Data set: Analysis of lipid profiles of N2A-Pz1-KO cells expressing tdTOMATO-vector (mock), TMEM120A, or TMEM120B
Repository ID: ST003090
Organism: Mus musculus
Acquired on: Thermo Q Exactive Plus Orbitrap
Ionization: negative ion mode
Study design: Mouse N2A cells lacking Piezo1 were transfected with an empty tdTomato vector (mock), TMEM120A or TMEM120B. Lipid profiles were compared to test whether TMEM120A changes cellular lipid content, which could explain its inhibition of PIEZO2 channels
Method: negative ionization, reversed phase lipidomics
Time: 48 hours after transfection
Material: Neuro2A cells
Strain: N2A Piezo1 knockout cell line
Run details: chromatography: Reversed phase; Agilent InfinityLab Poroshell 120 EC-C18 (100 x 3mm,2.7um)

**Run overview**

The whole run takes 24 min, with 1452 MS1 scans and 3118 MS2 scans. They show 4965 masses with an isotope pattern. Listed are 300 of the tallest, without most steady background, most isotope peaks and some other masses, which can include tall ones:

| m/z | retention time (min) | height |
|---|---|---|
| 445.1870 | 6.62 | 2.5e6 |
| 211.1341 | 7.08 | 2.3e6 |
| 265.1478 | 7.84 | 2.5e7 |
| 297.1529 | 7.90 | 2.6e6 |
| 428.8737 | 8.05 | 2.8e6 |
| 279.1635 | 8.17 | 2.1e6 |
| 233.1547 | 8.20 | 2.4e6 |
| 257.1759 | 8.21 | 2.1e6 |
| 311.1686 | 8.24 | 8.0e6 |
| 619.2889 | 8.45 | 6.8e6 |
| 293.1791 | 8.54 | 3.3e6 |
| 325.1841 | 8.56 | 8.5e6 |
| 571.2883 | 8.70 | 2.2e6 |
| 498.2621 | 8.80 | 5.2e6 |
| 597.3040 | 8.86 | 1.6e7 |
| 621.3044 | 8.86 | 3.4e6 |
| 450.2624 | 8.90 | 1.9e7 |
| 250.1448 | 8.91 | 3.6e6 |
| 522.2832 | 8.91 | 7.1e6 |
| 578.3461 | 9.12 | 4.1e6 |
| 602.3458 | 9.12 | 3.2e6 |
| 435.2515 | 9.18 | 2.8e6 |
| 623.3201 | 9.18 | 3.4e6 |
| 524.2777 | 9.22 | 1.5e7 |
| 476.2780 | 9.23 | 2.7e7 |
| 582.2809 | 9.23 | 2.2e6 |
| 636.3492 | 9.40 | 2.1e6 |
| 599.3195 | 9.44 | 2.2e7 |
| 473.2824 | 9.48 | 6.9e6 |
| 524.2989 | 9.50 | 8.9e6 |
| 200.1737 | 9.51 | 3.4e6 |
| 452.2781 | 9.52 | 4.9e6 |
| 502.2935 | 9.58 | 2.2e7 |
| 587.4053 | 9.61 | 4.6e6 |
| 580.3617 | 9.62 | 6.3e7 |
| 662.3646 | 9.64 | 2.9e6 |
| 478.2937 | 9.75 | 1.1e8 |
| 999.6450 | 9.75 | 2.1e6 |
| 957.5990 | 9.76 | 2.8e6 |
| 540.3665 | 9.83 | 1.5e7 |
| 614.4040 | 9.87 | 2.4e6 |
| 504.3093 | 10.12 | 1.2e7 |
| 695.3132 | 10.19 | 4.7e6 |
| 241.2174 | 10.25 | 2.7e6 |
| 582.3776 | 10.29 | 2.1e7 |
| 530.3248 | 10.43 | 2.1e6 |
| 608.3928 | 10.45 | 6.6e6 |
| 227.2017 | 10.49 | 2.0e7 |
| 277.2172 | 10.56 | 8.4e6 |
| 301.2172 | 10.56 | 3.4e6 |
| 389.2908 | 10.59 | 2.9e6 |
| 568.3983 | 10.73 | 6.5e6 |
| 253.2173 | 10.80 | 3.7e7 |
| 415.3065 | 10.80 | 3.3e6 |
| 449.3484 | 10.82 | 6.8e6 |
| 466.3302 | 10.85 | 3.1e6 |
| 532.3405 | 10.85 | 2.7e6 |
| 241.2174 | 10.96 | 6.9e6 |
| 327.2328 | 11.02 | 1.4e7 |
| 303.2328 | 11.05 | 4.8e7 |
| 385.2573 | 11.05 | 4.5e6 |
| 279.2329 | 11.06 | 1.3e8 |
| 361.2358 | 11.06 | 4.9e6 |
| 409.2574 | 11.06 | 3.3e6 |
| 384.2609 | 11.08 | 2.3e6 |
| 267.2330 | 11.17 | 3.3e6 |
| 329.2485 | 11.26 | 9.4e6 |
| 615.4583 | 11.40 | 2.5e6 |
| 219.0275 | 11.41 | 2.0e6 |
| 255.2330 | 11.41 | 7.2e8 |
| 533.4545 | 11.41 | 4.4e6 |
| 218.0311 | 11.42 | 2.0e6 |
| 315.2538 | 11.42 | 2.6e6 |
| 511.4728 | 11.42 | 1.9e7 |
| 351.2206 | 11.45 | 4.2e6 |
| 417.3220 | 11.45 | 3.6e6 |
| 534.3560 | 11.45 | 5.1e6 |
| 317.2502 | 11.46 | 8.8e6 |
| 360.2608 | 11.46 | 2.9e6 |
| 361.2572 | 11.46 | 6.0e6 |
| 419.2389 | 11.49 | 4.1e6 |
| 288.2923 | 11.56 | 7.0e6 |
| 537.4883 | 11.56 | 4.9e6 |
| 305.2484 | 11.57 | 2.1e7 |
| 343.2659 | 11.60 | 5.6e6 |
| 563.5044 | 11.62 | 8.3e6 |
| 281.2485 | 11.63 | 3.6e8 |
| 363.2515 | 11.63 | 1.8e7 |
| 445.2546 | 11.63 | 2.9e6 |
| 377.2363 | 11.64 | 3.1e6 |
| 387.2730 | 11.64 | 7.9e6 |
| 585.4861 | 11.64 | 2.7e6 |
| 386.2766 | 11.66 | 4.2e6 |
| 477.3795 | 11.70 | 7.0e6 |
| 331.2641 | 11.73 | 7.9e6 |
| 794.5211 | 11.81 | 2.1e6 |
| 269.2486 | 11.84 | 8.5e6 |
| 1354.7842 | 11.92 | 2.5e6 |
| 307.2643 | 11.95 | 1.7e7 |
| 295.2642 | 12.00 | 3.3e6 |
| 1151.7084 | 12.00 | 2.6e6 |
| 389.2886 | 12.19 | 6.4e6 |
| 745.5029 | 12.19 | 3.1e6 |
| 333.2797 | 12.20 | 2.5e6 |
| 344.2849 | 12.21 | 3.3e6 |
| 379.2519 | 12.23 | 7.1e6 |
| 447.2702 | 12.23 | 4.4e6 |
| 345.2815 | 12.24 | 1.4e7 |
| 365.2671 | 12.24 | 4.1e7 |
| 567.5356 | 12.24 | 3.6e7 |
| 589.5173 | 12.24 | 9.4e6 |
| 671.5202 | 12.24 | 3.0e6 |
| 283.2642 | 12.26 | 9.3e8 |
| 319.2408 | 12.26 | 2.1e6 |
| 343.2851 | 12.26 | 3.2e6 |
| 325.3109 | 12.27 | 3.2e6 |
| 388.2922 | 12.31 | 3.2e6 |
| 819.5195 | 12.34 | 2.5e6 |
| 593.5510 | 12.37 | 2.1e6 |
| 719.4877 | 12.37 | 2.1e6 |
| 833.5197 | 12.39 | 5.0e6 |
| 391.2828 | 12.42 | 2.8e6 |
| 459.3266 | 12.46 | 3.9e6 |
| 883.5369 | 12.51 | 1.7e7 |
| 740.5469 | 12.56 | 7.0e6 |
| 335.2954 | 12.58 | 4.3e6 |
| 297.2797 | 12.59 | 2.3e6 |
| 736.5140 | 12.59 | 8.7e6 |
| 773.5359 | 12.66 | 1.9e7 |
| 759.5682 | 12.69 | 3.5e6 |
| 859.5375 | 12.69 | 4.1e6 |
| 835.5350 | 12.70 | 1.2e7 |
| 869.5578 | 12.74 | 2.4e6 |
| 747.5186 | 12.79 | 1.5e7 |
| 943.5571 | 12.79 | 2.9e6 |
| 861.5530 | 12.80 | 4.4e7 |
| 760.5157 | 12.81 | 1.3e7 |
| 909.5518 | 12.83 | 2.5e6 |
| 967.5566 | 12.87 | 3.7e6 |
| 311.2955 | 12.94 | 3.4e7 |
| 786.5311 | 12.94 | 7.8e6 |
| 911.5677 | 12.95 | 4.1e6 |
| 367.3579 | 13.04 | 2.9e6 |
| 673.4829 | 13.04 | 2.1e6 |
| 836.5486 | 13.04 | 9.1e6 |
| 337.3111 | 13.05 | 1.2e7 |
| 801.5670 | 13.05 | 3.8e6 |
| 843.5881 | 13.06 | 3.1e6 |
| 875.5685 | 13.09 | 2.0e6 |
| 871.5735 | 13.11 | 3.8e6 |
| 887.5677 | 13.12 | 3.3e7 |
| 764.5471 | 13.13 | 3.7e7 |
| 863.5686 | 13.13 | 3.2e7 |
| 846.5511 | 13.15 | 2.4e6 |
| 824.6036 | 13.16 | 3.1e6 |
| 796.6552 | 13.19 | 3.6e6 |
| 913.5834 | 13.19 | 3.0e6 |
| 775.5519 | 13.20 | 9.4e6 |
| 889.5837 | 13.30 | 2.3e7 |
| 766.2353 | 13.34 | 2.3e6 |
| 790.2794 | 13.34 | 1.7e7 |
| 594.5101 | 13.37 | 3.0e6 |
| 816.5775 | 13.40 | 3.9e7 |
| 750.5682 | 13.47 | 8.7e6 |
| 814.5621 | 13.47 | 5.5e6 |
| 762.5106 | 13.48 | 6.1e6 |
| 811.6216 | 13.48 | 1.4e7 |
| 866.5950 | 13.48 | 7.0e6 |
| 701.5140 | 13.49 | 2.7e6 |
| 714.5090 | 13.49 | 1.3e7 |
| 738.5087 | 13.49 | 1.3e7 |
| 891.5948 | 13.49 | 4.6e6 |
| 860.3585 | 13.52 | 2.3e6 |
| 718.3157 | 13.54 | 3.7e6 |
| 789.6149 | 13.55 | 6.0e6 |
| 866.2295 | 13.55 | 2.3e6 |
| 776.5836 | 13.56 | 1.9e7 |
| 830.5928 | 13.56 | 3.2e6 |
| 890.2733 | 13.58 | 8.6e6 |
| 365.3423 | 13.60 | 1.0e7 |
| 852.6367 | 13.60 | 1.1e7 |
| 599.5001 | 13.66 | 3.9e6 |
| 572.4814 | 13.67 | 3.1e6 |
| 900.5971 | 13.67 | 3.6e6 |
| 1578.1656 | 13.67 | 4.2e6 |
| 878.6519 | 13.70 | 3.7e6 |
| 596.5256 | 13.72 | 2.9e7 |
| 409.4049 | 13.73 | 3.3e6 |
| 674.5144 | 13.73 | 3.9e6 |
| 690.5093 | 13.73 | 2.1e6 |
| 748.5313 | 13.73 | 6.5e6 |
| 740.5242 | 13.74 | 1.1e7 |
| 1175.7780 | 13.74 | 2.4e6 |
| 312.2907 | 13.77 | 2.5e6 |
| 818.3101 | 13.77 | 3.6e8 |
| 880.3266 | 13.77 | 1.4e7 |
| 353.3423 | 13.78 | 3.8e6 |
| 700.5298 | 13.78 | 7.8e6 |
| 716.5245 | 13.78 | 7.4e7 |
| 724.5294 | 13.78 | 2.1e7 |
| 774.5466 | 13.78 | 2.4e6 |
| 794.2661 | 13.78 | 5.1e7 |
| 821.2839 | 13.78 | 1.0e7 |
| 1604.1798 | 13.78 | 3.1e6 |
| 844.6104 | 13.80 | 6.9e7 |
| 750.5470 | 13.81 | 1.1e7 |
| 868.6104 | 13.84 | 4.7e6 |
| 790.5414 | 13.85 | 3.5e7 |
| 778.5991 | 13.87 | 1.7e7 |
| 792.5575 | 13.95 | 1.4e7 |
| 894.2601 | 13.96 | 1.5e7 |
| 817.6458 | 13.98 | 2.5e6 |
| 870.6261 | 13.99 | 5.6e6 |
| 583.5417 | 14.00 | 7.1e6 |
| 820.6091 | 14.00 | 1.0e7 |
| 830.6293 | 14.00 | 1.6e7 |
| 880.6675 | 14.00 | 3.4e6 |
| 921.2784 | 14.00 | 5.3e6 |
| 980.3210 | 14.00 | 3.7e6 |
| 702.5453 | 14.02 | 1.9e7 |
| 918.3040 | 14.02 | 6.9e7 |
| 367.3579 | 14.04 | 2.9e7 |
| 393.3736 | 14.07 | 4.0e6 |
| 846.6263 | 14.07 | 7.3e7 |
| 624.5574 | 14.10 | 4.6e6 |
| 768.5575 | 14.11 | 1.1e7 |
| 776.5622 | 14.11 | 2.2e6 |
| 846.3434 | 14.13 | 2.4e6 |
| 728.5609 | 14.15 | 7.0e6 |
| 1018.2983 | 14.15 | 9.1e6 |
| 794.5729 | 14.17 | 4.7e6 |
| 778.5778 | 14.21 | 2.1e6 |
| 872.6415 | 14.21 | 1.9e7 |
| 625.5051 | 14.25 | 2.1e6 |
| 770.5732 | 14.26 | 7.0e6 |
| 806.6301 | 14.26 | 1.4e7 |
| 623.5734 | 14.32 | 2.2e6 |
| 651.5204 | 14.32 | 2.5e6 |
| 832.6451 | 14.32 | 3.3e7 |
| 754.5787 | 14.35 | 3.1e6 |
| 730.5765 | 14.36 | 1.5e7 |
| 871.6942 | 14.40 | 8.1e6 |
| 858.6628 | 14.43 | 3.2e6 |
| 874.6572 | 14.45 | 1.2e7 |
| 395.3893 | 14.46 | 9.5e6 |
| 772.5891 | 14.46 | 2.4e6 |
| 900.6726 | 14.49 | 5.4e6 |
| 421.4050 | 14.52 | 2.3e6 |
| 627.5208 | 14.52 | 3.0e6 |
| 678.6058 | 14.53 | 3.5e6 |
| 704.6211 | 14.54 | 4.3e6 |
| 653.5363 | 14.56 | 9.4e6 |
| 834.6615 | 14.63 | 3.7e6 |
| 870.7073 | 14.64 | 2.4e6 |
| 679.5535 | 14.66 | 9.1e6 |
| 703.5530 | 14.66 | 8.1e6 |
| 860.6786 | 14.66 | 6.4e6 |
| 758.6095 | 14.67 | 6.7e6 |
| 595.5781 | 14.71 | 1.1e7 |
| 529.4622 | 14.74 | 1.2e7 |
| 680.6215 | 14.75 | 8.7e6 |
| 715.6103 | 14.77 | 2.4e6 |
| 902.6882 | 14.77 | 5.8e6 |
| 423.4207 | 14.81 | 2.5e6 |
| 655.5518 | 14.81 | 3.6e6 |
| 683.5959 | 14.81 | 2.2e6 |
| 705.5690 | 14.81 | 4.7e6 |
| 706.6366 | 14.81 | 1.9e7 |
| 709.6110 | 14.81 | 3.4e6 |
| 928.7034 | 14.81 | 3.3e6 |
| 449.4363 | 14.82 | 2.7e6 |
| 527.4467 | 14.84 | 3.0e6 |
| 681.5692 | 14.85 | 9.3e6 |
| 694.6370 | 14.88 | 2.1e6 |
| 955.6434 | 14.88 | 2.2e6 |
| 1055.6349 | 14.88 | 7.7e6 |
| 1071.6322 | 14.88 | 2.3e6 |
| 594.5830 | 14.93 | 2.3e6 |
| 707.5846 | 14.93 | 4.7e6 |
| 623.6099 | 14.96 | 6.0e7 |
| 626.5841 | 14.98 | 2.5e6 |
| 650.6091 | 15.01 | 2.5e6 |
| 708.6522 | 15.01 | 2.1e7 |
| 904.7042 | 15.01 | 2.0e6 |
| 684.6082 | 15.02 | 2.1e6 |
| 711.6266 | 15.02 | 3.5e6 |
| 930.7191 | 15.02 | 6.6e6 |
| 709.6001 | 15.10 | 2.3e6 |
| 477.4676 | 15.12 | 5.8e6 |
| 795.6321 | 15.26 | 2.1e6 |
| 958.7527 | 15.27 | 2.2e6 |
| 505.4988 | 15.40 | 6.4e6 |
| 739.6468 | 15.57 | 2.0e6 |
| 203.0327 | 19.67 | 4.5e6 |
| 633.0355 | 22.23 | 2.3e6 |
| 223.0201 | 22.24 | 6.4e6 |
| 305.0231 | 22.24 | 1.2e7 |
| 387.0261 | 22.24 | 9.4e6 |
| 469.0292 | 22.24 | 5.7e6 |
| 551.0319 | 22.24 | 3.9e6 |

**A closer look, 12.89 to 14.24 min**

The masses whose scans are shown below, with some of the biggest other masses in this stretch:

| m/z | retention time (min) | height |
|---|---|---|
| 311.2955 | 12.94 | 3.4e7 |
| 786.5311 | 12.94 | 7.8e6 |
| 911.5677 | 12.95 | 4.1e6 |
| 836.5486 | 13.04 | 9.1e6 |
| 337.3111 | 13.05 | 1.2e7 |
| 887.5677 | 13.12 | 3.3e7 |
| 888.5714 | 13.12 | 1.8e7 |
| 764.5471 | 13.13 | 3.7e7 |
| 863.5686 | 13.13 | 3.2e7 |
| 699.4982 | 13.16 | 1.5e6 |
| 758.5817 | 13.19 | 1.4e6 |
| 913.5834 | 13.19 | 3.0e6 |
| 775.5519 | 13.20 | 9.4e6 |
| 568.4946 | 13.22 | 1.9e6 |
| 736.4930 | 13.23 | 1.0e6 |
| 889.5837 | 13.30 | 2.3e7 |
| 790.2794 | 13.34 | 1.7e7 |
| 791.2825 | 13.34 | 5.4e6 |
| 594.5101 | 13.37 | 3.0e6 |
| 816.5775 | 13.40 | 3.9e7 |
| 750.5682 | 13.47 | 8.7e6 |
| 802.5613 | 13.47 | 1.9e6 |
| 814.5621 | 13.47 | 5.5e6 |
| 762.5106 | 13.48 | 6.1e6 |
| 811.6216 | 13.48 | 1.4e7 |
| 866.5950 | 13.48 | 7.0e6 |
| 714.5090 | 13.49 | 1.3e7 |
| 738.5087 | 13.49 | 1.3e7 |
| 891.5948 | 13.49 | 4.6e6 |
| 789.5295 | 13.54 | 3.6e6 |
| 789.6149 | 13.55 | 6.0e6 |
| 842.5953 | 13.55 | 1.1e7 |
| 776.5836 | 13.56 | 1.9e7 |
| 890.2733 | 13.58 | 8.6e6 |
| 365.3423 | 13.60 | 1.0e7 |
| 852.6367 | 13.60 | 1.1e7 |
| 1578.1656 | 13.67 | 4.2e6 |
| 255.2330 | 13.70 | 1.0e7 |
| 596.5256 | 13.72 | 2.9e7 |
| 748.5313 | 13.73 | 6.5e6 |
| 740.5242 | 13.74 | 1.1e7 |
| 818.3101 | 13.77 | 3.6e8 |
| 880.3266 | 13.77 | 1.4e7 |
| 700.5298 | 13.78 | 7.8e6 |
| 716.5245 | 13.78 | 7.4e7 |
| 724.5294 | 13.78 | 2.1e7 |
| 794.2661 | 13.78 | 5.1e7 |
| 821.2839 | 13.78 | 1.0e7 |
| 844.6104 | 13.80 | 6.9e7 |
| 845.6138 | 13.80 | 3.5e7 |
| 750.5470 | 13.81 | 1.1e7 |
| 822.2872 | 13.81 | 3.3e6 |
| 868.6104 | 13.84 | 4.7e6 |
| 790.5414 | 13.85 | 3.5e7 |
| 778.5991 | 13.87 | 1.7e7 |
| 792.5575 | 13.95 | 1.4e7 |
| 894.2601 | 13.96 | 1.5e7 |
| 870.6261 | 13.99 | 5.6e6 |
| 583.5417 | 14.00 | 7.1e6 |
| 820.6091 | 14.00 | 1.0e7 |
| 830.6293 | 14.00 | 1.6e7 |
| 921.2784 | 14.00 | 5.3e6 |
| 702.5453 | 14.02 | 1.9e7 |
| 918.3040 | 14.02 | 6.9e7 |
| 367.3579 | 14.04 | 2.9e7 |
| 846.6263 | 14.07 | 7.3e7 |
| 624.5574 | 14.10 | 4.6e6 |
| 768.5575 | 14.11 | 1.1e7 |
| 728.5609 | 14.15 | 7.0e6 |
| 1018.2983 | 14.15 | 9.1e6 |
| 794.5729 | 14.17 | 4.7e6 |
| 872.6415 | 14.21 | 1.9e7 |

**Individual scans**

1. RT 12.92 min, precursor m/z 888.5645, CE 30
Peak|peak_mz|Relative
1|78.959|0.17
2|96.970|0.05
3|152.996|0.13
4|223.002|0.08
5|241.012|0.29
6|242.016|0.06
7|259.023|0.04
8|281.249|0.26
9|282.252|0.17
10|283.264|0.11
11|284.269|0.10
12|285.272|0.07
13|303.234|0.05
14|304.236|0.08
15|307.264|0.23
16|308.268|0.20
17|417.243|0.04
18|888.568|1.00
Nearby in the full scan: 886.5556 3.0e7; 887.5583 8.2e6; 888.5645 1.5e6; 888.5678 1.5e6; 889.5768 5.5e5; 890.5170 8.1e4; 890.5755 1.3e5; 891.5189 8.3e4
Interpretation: Best ion formula, uncertain: C46H83NO13P-. (p = 0.86). Class: Glycerophospholipids.
Assigned peaks:
m/z 888.568 C46H83NO13P- precursor
m/z 307.264 C20H35O2-
m/z 303.234 C20H31O2-
m/z 283.264 C18H35O2-
m/z 281.249 C18H33O2-
m/z 241.012 C6H10O8P-
m/z 223.002 C6H8O7P-
m/z 152.996 C3H6O5P-
m/z 96.970 H2O4P-
m/z 78.959 O3P-

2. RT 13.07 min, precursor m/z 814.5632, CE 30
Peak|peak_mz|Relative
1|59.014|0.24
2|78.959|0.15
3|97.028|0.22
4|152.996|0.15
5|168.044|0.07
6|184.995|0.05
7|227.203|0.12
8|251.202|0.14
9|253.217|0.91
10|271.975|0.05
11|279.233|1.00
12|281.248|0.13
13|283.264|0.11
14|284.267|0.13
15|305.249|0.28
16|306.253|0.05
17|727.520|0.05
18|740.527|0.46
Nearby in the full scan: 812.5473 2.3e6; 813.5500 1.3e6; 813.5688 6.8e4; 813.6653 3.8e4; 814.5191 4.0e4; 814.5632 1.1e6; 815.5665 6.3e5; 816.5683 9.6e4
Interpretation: [M+CH3COO]- of PC 16:1_18:2, C42H78NO8P (rule-based lipid annotation).
Assigned peaks:
m/z 305.249 C20H33O2-
m/z 283.264 C18H35O2-
m/z 281.248 C18H33O2-
m/z 279.233 C18H31O2-
m/z 253.217 C16H29O2-
m/z 251.202 C16H27O2-
m/z 227.203 C14H27O2-
m/z 168.044 C4H11NO4P-
m/z 152.996 C3H6O5P-
m/z 78.959 O3P-
m/z 59.014 C2H3O2-

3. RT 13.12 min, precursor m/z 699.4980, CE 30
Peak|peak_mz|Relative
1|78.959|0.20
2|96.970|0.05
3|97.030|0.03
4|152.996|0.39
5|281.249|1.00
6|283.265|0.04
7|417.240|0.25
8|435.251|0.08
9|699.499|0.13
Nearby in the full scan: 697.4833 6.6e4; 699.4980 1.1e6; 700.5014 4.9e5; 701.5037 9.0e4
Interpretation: Level 3: PA 18:1_18:1 | C39H73O8P | [M-H]-.
Assigned peaks:
m/z 699.499 C39H72O8P- precursor
m/z 435.251 C21H40O7P-
m/z 417.240 C21H38O6P-
m/z 283.265 C18H35O2-
m/z 281.249 C18H33O2-
m/z 152.996 C3H6O5P-
m/z 96.970 H2O4P-
m/z 78.959 O3P-

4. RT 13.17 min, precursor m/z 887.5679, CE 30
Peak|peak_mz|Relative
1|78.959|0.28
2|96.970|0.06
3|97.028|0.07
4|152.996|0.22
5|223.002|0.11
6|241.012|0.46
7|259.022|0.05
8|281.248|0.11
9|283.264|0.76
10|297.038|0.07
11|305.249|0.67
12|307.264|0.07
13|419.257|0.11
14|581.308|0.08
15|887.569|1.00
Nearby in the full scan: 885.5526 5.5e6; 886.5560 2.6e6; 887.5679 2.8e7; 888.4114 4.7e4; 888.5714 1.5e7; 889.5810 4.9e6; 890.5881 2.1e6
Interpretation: Level 3: PI 18:0_20:3 | C47H85O13P | [M-H]-.
Assigned peaks:
m/z 887.569 C47H84O13P- precursor
m/z 581.308 C27H50O11P-
m/z 307.264 C20H35O2-
m/z 305.249 C20H33O2-
m/z 297.038 C9H14O9P-
m/z 283.264 C18H35O2-
m/z 281.248 C18H33O2-
m/z 259.022 C6H12O9P-
m/z 241.012 C6H10O8P-
m/z 223.002 C6H8O7P-
m/z 152.996 C3H6O5P-
m/z 96.970 H2O4P-
m/z 78.959 O3P-

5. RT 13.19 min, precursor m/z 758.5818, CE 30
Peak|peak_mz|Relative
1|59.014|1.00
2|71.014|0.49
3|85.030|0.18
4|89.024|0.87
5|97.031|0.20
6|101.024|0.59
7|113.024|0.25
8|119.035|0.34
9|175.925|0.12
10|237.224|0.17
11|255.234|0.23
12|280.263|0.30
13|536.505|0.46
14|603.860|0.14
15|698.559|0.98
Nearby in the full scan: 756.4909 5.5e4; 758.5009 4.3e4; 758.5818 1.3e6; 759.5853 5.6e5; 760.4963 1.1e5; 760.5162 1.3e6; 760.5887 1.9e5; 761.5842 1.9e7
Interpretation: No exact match. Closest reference: HexCer 35:1;O2 ([M+CH3COO]- 772.5944), shifted by -14.0157 (-CH2). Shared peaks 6, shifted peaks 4. Formula C40H77NO8, [M+CH3COO]-. Probably one CH2 fewer (demethylated form or lower homolog); the site is not known. Treat the relationship as a lead only.
Assigned peaks:
m/z 698.559 C40H76NO8- loss of C2H4O2
m/z 536.505 C34H66NO3-
m/z 280.263 C18H34NO-
m/z 255.234 C16H31O2-
m/z 119.035 C4H7O4-
m/z 113.024 C5H5O3-
m/z 101.024 C4H5O3-
m/z 89.024 C3H5O3-
m/z 71.014 C3H3O2-
m/z 59.014 C2H3O2-

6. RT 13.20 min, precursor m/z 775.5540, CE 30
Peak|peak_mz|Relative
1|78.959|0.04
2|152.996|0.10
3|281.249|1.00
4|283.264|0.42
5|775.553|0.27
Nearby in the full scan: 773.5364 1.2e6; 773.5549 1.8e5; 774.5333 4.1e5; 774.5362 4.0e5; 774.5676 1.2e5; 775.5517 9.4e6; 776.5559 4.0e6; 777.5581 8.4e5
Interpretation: [M-H]- of PG 18:0_18:1, C42H81O10P (rule-based lipid annotation). Chain lengths come from the fragments; sn-positions and double-bond positions are open.
Assigned peaks:
m/z 775.553 C42H80O10P- precursor
m/z 283.264 C18H35O2-
m/z 281.249 C18H33O2-
m/z 152.996 C3H6O5P-

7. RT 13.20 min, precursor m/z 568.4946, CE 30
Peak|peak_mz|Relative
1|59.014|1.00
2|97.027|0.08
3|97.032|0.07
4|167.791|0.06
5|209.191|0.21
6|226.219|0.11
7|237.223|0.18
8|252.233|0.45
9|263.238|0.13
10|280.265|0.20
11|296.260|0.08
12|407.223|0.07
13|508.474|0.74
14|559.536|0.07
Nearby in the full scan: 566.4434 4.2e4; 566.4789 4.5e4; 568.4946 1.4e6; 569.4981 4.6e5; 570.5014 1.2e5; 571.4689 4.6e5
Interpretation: Ion formula C34H66NO5-; adduct and structure open. (p = 0.98). Class: Sphingolipids.
Assigned peaks:
m/z 508.474 C32H62NO3- loss of C2H4O2
m/z 296.260 C18H34NO2-
m/z 280.265 C18H34NO-
m/z 263.238 C18H31O-
m/z 252.233 C16H30NO-
m/z 237.223 C16H29O-
m/z 226.219 C14H28NO-
m/z 209.191 C14H25O-
m/z 59.014 C2H3O2-

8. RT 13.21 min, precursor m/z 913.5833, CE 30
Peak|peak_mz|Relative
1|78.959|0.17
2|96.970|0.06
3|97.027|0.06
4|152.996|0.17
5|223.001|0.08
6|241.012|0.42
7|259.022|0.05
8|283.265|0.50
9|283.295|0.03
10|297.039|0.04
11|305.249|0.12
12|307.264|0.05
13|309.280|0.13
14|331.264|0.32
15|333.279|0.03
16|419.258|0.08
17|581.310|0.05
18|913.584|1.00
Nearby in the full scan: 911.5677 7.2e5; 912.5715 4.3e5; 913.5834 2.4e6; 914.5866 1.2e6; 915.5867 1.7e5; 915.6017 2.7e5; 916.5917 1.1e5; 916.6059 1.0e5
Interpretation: phosphatidylinositol; PI 40:4; C49H87O13P; [M-H]-.
Assigned peaks:
m/z 913.584 C49H86O13P- precursor
m/z 581.310 C27H50O11P-
m/z 333.279 C22H37O2-
m/z 331.264 C22H35O2-
m/z 309.280 C20H37O2-
m/z 307.264 C20H35O2-
m/z 305.249 C20H33O2-
m/z 283.265 C18H35O2-
m/z 259.022 C6H12O9P-
m/z 241.012 C6H10O8P-
m/z 223.001 C6H8O7P-
m/z 152.996 C3H6O5P-
m/z 96.970 H2O4P-
m/z 78.959 O3P-

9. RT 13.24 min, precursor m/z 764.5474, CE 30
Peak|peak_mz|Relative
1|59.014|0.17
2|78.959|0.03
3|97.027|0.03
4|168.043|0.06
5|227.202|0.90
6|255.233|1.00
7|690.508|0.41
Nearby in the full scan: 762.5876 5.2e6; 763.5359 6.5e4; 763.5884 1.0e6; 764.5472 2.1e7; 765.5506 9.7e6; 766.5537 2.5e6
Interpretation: Level 3: PC 14:0_16:0 | C38H76NO8P | [M+CH3COO]-.
Assigned peaks:
m/z 690.508 C37H73NO8P- loss of C3H6O2
m/z 255.233 C16H31O2-
m/z 227.202 C14H27O2-
m/z 168.043 C4H11NO4P-
m/z 59.014 C2H3O2-

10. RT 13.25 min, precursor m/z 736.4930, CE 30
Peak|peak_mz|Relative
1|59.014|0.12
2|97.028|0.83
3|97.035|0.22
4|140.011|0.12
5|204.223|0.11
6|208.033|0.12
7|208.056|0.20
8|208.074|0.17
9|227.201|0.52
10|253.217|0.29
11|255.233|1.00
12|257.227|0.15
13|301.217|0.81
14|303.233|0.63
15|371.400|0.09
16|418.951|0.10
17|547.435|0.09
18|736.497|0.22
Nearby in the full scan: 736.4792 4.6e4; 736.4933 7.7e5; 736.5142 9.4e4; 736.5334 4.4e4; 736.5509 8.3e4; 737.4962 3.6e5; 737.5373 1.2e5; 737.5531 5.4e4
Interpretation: [M-H]- of PE 36:5, C41H72NO8P (rule-based lipid annotation).
Assigned peaks:
m/z 736.497 C41H71NO8P- precursor
m/z 547.435 C34H59O5- loss of C7H12NO3P
m/z 303.233 C20H31O2-
m/z 301.217 C20H29O2-
m/z 257.227 C19H29-
m/z 255.233 C16H31O2-
m/z 253.217 C16H29O2-
m/z 227.201 C14H27O2-
m/z 208.074 C7H15NO4P-
m/z 140.011 C2H7NO4P-
m/z 59.014 C2H3O2-

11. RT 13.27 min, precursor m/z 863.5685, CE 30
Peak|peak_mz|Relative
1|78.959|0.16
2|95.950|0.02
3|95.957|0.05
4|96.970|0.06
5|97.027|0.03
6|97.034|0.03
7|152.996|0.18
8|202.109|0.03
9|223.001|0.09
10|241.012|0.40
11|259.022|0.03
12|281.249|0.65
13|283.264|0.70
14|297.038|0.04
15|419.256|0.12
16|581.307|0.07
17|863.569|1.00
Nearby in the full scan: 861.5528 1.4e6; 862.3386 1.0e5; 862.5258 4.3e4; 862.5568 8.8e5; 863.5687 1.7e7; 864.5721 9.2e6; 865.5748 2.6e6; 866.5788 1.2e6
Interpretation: Fragments are those of a phosphatidylinositol. Mass fits PI 18:0_18:1, C45H85O13P, as [M-H]-.
Assigned peaks:
m/z 863.569 C45H84O13P- precursor
m/z 581.307 C27H50O11P-
m/z 283.264 C18H35O2-
m/z 281.249 C18H33O2-
m/z 259.022 C6H12O9P-
m/z 241.012 C6H10O8P-
m/z 223.001 C6H8O7P-
m/z 152.996 C3H6O5P-
m/z 96.970 H2O4P-
m/z 78.959 O3P-

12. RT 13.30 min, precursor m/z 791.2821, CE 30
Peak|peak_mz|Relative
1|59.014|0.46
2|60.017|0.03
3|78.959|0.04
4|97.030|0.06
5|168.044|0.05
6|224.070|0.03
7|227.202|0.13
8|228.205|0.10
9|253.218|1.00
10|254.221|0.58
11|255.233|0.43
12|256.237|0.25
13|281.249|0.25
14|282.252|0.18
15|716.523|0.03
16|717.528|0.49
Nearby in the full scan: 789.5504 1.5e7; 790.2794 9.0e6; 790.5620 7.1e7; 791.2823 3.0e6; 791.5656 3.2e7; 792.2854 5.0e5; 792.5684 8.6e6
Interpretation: By mass alone: 97.030 C5H5O2-, 59.014 C2H3O2-. The spectrum may be mixed.

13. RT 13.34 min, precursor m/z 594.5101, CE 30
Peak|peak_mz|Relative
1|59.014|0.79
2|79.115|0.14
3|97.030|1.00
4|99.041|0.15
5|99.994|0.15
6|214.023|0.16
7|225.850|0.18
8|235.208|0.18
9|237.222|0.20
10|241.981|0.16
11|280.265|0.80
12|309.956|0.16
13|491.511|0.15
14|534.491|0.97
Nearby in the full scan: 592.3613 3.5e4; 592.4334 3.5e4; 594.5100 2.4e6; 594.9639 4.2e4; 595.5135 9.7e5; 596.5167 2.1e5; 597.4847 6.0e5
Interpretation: Ion formula C36H68NO5-; adduct and structure open. (p = 1.00).
Assigned peaks:
m/z 534.491 C34H64NO3- loss of C2H4O2
m/z 280.265 C18H34NO-
m/z 237.222 C16H29O-
m/z 235.208 C16H27O-
m/z 97.030 C5H5O2-
m/z 59.014 C2H3O2-

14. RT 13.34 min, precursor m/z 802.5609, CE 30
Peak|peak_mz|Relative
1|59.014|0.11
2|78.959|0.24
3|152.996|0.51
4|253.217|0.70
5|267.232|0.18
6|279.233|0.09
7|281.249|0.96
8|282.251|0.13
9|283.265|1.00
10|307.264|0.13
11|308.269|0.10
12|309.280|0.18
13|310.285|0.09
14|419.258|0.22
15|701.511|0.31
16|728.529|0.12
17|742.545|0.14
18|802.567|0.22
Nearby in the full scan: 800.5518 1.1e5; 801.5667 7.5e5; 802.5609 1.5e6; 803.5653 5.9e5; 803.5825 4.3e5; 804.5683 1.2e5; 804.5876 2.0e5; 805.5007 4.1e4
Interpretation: C43H81NO10P-; most likely C43H82NO10P as [M-H]-. No structure assigned. (p = 0.92). Class: Glycerophospholipids.
Assigned peaks:
m/z 802.567 C43H81NO10P- precursor
m/z 701.511 C39H74O8P- loss of C4H7NO2
m/z 309.280 C20H37O2-
m/z 307.264 C20H35O2-
m/z 283.265 C18H35O2-
m/z 281.249 C18H33O2-
m/z 279.233 C18H31O2-
m/z 267.232 C17H31O2-
m/z 253.217 C16H29O2-
m/z 152.996 C3H6O5P-
m/z 78.959 O3P-
m/z 59.014 C2H3O2-

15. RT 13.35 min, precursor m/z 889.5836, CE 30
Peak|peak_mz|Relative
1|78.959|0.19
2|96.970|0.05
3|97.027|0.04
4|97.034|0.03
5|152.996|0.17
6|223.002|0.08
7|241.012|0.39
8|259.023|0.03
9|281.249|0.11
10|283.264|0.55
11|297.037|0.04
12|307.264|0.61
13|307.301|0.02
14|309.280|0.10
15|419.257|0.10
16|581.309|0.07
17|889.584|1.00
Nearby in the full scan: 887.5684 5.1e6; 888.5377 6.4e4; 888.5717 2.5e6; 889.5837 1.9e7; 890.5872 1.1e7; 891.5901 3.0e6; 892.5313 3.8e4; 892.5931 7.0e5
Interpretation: Level 3: PI 18:0_20:2 | C47H87O13P | [M-H]-. Chain lengths come from the fragments; sn-positions and double-bond positions are open.
Assigned peaks:
m/z 889.584 C47H86O13P- precursor
m/z 581.309 C27H50O11P-
m/z 309.280 C20H37O2-
m/z 307.264 C20H35O2-
m/z 297.037 C9H14O9P-
m/z 283.264 C18H35O2-
m/z 281.249 C18H33O2-
m/z 259.023 C6H12O9P-
m/z 241.012 C6H10O8P-
m/z 223.002 C6H8O7P-
m/z 152.996 C3H6O5P-
m/z 96.970 H2O4P-
m/z 78.959 O3P-

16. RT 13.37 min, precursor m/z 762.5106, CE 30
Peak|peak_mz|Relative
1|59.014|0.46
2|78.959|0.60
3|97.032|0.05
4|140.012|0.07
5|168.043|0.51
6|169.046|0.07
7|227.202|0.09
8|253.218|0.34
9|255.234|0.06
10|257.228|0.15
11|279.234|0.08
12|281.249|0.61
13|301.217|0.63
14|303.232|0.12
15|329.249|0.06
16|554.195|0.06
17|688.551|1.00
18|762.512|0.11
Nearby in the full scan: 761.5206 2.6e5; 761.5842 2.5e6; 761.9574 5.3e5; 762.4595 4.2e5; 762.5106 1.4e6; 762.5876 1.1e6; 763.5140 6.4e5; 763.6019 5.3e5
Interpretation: Best ion formula, uncertain: C43H73NO8P-. (p = 0.89) The spectrum may be mixed.
Assigned peaks:
m/z 762.512 C43H73NO8P- precursor
m/z 329.249 C22H33O2-
m/z 303.232 C20H31O2-
m/z 301.217 C20H29O2-
m/z 281.249 C18H33O2-
m/z 279.234 C18H31O2-
m/z 257.228 C19H29-
m/z 255.234 C16H31O2-
m/z 253.218 C16H29O2-
m/z 227.202 C14H27O2-
m/z 168.043 C4H11NO4P-
m/z 140.012 C2H7NO4P-
m/z 78.959 O3P-
m/z 59.014 C2H3O2-

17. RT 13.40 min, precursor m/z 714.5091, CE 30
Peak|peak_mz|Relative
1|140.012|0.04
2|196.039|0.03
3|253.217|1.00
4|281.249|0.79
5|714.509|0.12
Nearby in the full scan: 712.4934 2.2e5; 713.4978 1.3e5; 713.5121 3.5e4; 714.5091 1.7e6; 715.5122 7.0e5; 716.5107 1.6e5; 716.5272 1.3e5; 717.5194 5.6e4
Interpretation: [M-H]- of PE 16:1_18:1, C39H74NO8P (rule-based lipid annotation).
Assigned peaks:
m/z 714.509 C39H73NO8P- precursor
m/z 281.249 C18H33O2-
m/z 253.217 C16H29O2-
m/z 140.012 C2H7NO4P-

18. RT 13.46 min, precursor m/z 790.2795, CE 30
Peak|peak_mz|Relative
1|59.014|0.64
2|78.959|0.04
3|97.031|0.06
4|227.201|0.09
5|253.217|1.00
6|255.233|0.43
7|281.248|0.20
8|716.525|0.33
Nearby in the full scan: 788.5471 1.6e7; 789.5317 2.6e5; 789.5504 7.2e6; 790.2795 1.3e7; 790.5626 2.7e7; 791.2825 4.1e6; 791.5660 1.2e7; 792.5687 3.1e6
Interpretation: By mass alone: 97.031 C5H5O2-, 59.014 C2H3O2-. The spectrum may be mixed.

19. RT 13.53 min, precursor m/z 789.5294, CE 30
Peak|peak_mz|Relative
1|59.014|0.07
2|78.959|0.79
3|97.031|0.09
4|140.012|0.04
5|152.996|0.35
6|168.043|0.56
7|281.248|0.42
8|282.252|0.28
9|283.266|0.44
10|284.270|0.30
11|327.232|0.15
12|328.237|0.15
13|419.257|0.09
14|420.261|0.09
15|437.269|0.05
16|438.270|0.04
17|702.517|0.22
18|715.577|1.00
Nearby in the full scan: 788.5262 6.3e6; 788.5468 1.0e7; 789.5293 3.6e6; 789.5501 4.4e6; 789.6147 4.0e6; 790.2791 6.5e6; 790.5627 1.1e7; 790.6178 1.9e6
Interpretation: By mass alone: 97.031 C5H5O2-, 59.014 C2H3O2-. The spectrum may be mixed.

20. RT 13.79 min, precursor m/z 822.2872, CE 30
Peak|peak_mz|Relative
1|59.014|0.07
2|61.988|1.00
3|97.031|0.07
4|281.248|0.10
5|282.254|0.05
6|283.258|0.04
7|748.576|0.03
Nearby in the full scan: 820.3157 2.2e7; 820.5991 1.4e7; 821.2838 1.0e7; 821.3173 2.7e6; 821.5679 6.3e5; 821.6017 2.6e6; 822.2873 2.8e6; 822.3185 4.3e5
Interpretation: By mass alone: 97.031 C5H5O2-, 59.014 C2H3O2-.

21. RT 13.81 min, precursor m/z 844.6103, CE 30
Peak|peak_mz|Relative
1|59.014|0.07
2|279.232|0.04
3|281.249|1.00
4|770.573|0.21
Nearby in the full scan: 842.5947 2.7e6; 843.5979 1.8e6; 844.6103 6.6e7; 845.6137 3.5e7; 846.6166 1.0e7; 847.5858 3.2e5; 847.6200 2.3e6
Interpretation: Lipid: PC 18:1_18:1 (C44H84NO8P, [M+CH3COO]-). Double-bond positions are not determined.
Assigned peaks:
m/z 281.249 C18H33O2-
m/z 279.232 C18H31O2-
m/z 59.014 C2H3O2-

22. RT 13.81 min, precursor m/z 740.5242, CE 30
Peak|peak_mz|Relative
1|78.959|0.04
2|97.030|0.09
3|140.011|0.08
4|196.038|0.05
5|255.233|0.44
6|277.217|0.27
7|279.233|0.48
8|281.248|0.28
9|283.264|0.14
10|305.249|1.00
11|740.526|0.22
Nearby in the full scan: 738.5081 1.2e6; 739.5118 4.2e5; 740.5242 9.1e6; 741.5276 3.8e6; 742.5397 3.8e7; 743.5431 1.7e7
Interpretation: phosphatidylethanolamine; PE 36:3; C41H76NO8P; [M-H]-.
Assigned peaks:
m/z 740.526 C41H75NO8P- precursor
m/z 305.249 C20H33O2-
m/z 283.264 C18H35O2-
m/z 281.248 C18H33O2-
m/z 279.233 C18H31O2-
m/z 277.217 C18H29O2-
m/z 255.233 C16H31O2-
m/z 196.038 C5H11NO5P-
m/z 140.011 C2H7NO4P-
m/z 97.030 C5H5O2-
m/z 78.959 O3P-

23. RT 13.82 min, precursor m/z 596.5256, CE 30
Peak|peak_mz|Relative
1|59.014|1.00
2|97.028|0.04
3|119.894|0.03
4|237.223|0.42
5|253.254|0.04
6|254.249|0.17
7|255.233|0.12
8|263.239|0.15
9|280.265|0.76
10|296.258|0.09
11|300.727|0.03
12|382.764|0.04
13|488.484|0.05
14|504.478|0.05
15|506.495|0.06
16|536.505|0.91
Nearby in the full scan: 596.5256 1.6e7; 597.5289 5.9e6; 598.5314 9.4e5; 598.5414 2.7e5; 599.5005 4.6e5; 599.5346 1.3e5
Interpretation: Ion formula C36H70NO5-; adduct and structure open. (p = 1.00). Class: Sphingolipids.
Assigned peaks:
m/z 536.505 C34H66NO3- loss of C2H4O2
m/z 506.495 C33H64NO2- loss of C3H6O3
m/z 504.478 C33H62NO2- loss of C3H8O3
m/z 488.484 C33H62NO- loss of C3H8O4
m/z 296.258 C18H34NO2-
m/z 280.265 C18H34NO-
m/z 263.239 C18H31O-
m/z 255.233 C16H31O2-
m/z 254.249 C16H32NO-
m/z 253.254 C17H33O-
m/z 237.223 C16H29O-
m/z 59.014 C2H3O2-

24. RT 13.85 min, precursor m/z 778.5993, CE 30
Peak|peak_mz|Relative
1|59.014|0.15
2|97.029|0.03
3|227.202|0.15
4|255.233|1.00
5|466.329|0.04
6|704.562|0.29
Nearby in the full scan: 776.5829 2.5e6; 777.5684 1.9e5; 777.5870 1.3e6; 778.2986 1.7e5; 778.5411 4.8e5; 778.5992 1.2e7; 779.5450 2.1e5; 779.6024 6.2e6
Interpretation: C42H85NO9P-; most likely C40H82NO7P as [M+CH3COO]-. No structure assigned. (p = 0.93). Class: Glycerophospholipids.
Assigned peaks:
m/z 704.562 C39H79NO7P- loss of C3H6O2
m/z 466.329 C23H49NO6P-
m/z 255.233 C16H31O2-
m/z 227.202 C14H27O2-
m/z 59.014 C2H3O2-

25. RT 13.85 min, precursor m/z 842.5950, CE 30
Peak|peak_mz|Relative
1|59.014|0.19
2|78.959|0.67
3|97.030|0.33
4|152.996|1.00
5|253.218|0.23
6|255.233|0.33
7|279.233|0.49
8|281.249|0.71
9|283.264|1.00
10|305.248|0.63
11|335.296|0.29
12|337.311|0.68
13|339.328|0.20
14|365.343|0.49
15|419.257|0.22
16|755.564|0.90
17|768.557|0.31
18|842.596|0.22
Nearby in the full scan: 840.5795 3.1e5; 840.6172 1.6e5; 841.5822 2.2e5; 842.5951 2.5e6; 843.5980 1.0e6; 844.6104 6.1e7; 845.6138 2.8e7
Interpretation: Best ion formula, uncertain: C46H85NO10P-. (p = 0.85). Class: Glycerophospholipids.
Assigned peaks:
m/z 842.596 C46H85NO10P- precursor
m/z 768.557 C43H79NO8P- loss of C3H6O2
m/z 365.343 C24H45O2-
m/z 339.328 C22H43O2-
m/z 337.311 C22H41O2-
m/z 335.296 C22H39O2-
m/z 305.248 C20H33O2-
m/z 283.264 C18H35O2-
m/z 281.249 C18H33O2-
m/z 279.233 C18H31O2-
m/z 255.233 C16H31O2-
m/z 253.218 C16H29O2-
m/z 152.996 C3H6O5P-
m/z 97.030 C5H5O2-
m/z 78.959 O3P-
m/z 59.014 C2H3O2-

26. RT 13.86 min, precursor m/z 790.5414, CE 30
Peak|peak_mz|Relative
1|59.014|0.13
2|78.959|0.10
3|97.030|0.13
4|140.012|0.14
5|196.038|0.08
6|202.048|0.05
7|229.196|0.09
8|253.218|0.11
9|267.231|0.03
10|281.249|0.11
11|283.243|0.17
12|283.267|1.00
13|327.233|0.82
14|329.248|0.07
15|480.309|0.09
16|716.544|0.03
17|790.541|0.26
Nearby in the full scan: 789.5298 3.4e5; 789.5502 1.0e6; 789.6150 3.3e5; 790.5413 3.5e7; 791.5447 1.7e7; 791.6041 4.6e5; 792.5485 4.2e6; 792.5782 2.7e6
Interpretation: [M-H]- of PE 18:0_22:6, C45H78NO8P (rule-based lipid annotation).
Assigned peaks:
m/z 790.541 C45H77NO8P- precursor
m/z 480.309 C23H47NO7P-
m/z 329.248 C22H33O2-
m/z 327.233 C22H31O2-
m/z 283.243 C21H31-
m/z 281.249 C18H33O2-
m/z 253.218 C16H29O2-
m/z 229.196 C17H25-
m/z 202.048 C4H13NO6P-
m/z 196.038 C5H11NO5P-
m/z 140.012 C2H7NO4P-
m/z 97.030 C5H5O2-
m/z 78.959 O3P-
m/z 59.014 C2H3O2-

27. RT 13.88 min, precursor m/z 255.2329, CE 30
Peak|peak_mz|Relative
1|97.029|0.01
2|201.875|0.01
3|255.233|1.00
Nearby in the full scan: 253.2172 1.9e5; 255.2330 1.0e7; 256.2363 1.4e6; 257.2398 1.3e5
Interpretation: Best ion formula, uncertain: C16H31O2-. May be an in-source fragment.

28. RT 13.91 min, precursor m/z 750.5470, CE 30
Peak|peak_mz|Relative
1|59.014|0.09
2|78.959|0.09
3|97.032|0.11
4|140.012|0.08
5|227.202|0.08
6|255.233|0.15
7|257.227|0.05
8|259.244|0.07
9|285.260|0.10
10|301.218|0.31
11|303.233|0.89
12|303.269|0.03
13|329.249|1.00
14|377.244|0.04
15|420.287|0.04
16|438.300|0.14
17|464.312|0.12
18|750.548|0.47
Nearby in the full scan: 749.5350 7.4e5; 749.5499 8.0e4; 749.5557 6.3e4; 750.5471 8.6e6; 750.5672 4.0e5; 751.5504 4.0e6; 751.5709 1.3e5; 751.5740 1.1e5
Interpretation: Probably PE O-38:5, C43H78NO7P, as [M-H]-. (p = 0.90).
Assigned peaks:
m/z 750.548 C43H77NO7P- precursor
m/z 464.312 C23H47NO6P-
m/z 438.300 C21H45NO6P-
m/z 329.249 C22H33O2-
m/z 303.233 C20H31O2-
m/z 301.218 C20H29O2-
m/z 285.260 C21H33-
m/z 259.244 C19H31-
m/z 257.227 C19H29-
m/z 255.233 C16H31O2-
m/z 227.202 C14H27O2-
m/z 140.012 C2H7NO4P-
m/z 78.959 O3P-
m/z 59.014 C2H3O2-

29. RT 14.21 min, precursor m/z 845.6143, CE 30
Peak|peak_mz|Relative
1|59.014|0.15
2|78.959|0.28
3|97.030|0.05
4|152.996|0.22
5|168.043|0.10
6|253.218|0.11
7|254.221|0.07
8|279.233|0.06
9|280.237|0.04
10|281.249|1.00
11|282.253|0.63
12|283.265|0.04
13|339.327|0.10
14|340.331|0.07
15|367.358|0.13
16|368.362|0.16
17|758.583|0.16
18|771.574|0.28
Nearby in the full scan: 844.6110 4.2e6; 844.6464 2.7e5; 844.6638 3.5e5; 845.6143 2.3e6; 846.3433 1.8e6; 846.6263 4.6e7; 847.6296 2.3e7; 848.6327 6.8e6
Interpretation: Ion formula C46H87NO10P-; adduct and structure open. (p = 0.94) Class: Glycerophospholipids. What was isolated is the M+1 isotope of that ion.

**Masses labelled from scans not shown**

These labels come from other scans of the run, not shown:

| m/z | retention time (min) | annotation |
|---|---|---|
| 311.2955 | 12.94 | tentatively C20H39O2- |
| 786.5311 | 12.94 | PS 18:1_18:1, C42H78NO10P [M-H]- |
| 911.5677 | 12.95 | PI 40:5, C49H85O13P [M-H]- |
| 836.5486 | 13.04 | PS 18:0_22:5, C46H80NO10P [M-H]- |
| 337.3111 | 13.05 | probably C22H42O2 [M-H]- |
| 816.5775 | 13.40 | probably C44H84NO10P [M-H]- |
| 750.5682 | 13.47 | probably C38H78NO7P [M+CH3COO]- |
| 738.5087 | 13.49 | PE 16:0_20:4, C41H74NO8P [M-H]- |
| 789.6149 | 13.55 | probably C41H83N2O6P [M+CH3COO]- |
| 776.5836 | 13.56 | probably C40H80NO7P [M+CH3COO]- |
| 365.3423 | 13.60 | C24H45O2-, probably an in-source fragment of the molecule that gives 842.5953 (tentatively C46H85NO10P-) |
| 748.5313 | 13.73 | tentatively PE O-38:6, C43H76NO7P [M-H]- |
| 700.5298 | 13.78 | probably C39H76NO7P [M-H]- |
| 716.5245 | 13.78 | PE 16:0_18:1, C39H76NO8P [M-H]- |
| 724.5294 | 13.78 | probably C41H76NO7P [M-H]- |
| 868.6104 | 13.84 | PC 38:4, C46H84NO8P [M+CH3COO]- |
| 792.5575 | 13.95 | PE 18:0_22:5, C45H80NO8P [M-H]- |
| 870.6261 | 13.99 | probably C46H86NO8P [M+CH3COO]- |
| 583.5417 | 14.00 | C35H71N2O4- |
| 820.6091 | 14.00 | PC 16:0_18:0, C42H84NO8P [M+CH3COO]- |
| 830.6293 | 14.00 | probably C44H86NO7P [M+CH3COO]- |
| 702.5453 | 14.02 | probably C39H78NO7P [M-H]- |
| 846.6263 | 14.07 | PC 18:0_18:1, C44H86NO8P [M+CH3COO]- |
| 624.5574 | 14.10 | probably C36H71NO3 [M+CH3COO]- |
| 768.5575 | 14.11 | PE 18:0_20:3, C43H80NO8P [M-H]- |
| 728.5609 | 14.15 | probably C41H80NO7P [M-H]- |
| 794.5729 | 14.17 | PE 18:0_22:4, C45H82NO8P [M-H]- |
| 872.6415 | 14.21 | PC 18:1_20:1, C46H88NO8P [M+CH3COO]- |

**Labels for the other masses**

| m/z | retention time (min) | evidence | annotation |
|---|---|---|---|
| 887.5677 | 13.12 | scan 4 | PI 18:0_20:3, C47H85O13P [M-H]- |
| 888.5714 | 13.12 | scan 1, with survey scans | probably an isotope peak of 887.5677, and not the ion that its scan alone suggests |
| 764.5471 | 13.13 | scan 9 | PC 14:0_16:0, C38H76NO8P [M+CH3COO]- |
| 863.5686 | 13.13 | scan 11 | PI 18:0_18:1, C45H85O13P [M-H]- |
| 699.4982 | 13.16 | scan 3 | PA 18:1_18:1, C39H73O8P [M-H]- |
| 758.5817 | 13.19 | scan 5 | probably C40H77NO8 [M+CH3COO]- |
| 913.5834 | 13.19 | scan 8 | PI 40:4, C49H87O13P [M-H]- |
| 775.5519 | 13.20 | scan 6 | PG 18:0_18:1 or its isomer BMP, C42H81O10P [M-H]- |
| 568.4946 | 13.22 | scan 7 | C34H66NO5- |
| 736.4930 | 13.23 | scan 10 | PE 36:5, C41H72NO8P [M-H]- |
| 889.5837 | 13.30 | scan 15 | PI 18:0_20:2, C47H87O13P [M-H]- |
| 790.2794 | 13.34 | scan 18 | unlabelled |
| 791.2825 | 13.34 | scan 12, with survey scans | probably an isotope peak of 790.2794 |
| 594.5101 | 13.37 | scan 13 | C36H68NO5- |
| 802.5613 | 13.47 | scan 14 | probably C43H82NO10P [M-H]- |
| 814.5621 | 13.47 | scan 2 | PC 16:1_18:2, C42H78NO8P [M+CH3COO]- |
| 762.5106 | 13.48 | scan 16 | tentatively C43H73NO8P- (the spectrum may be mixed) |
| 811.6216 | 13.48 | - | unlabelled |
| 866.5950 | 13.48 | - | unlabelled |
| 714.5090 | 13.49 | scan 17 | PE 16:1_18:1, C39H74NO8P [M-H]- |
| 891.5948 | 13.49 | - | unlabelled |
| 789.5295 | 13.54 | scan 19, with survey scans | probably an isotope peak of 788.5263 |
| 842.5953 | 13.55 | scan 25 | tentatively C46H85NO10P- |
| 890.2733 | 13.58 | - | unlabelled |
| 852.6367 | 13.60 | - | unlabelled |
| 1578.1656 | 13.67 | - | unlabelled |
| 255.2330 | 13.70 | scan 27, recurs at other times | tentatively C16H31O2- (perhaps background, or a peak's tail) |
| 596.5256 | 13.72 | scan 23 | C36H70NO5- |
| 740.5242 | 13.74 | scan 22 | PE 36:3, C41H76NO8P [M-H]- |
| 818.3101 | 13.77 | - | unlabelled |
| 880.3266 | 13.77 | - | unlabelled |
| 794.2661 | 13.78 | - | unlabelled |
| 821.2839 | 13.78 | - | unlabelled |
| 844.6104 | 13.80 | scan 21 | PC 18:1_18:1, C44H84NO8P [M+CH3COO]- |
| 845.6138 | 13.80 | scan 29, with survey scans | probably an isotope peak of 844.6104 |
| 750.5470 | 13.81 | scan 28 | likely PE O-38:5, C43H78NO7P [M-H]- |
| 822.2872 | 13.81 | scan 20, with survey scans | probably an isotope peak of 821.2839 |
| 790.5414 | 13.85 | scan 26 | PE 18:0_22:6, C45H78NO8P [M-H]- |
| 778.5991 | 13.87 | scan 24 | probably C40H82NO7P [M+CH3COO]- |
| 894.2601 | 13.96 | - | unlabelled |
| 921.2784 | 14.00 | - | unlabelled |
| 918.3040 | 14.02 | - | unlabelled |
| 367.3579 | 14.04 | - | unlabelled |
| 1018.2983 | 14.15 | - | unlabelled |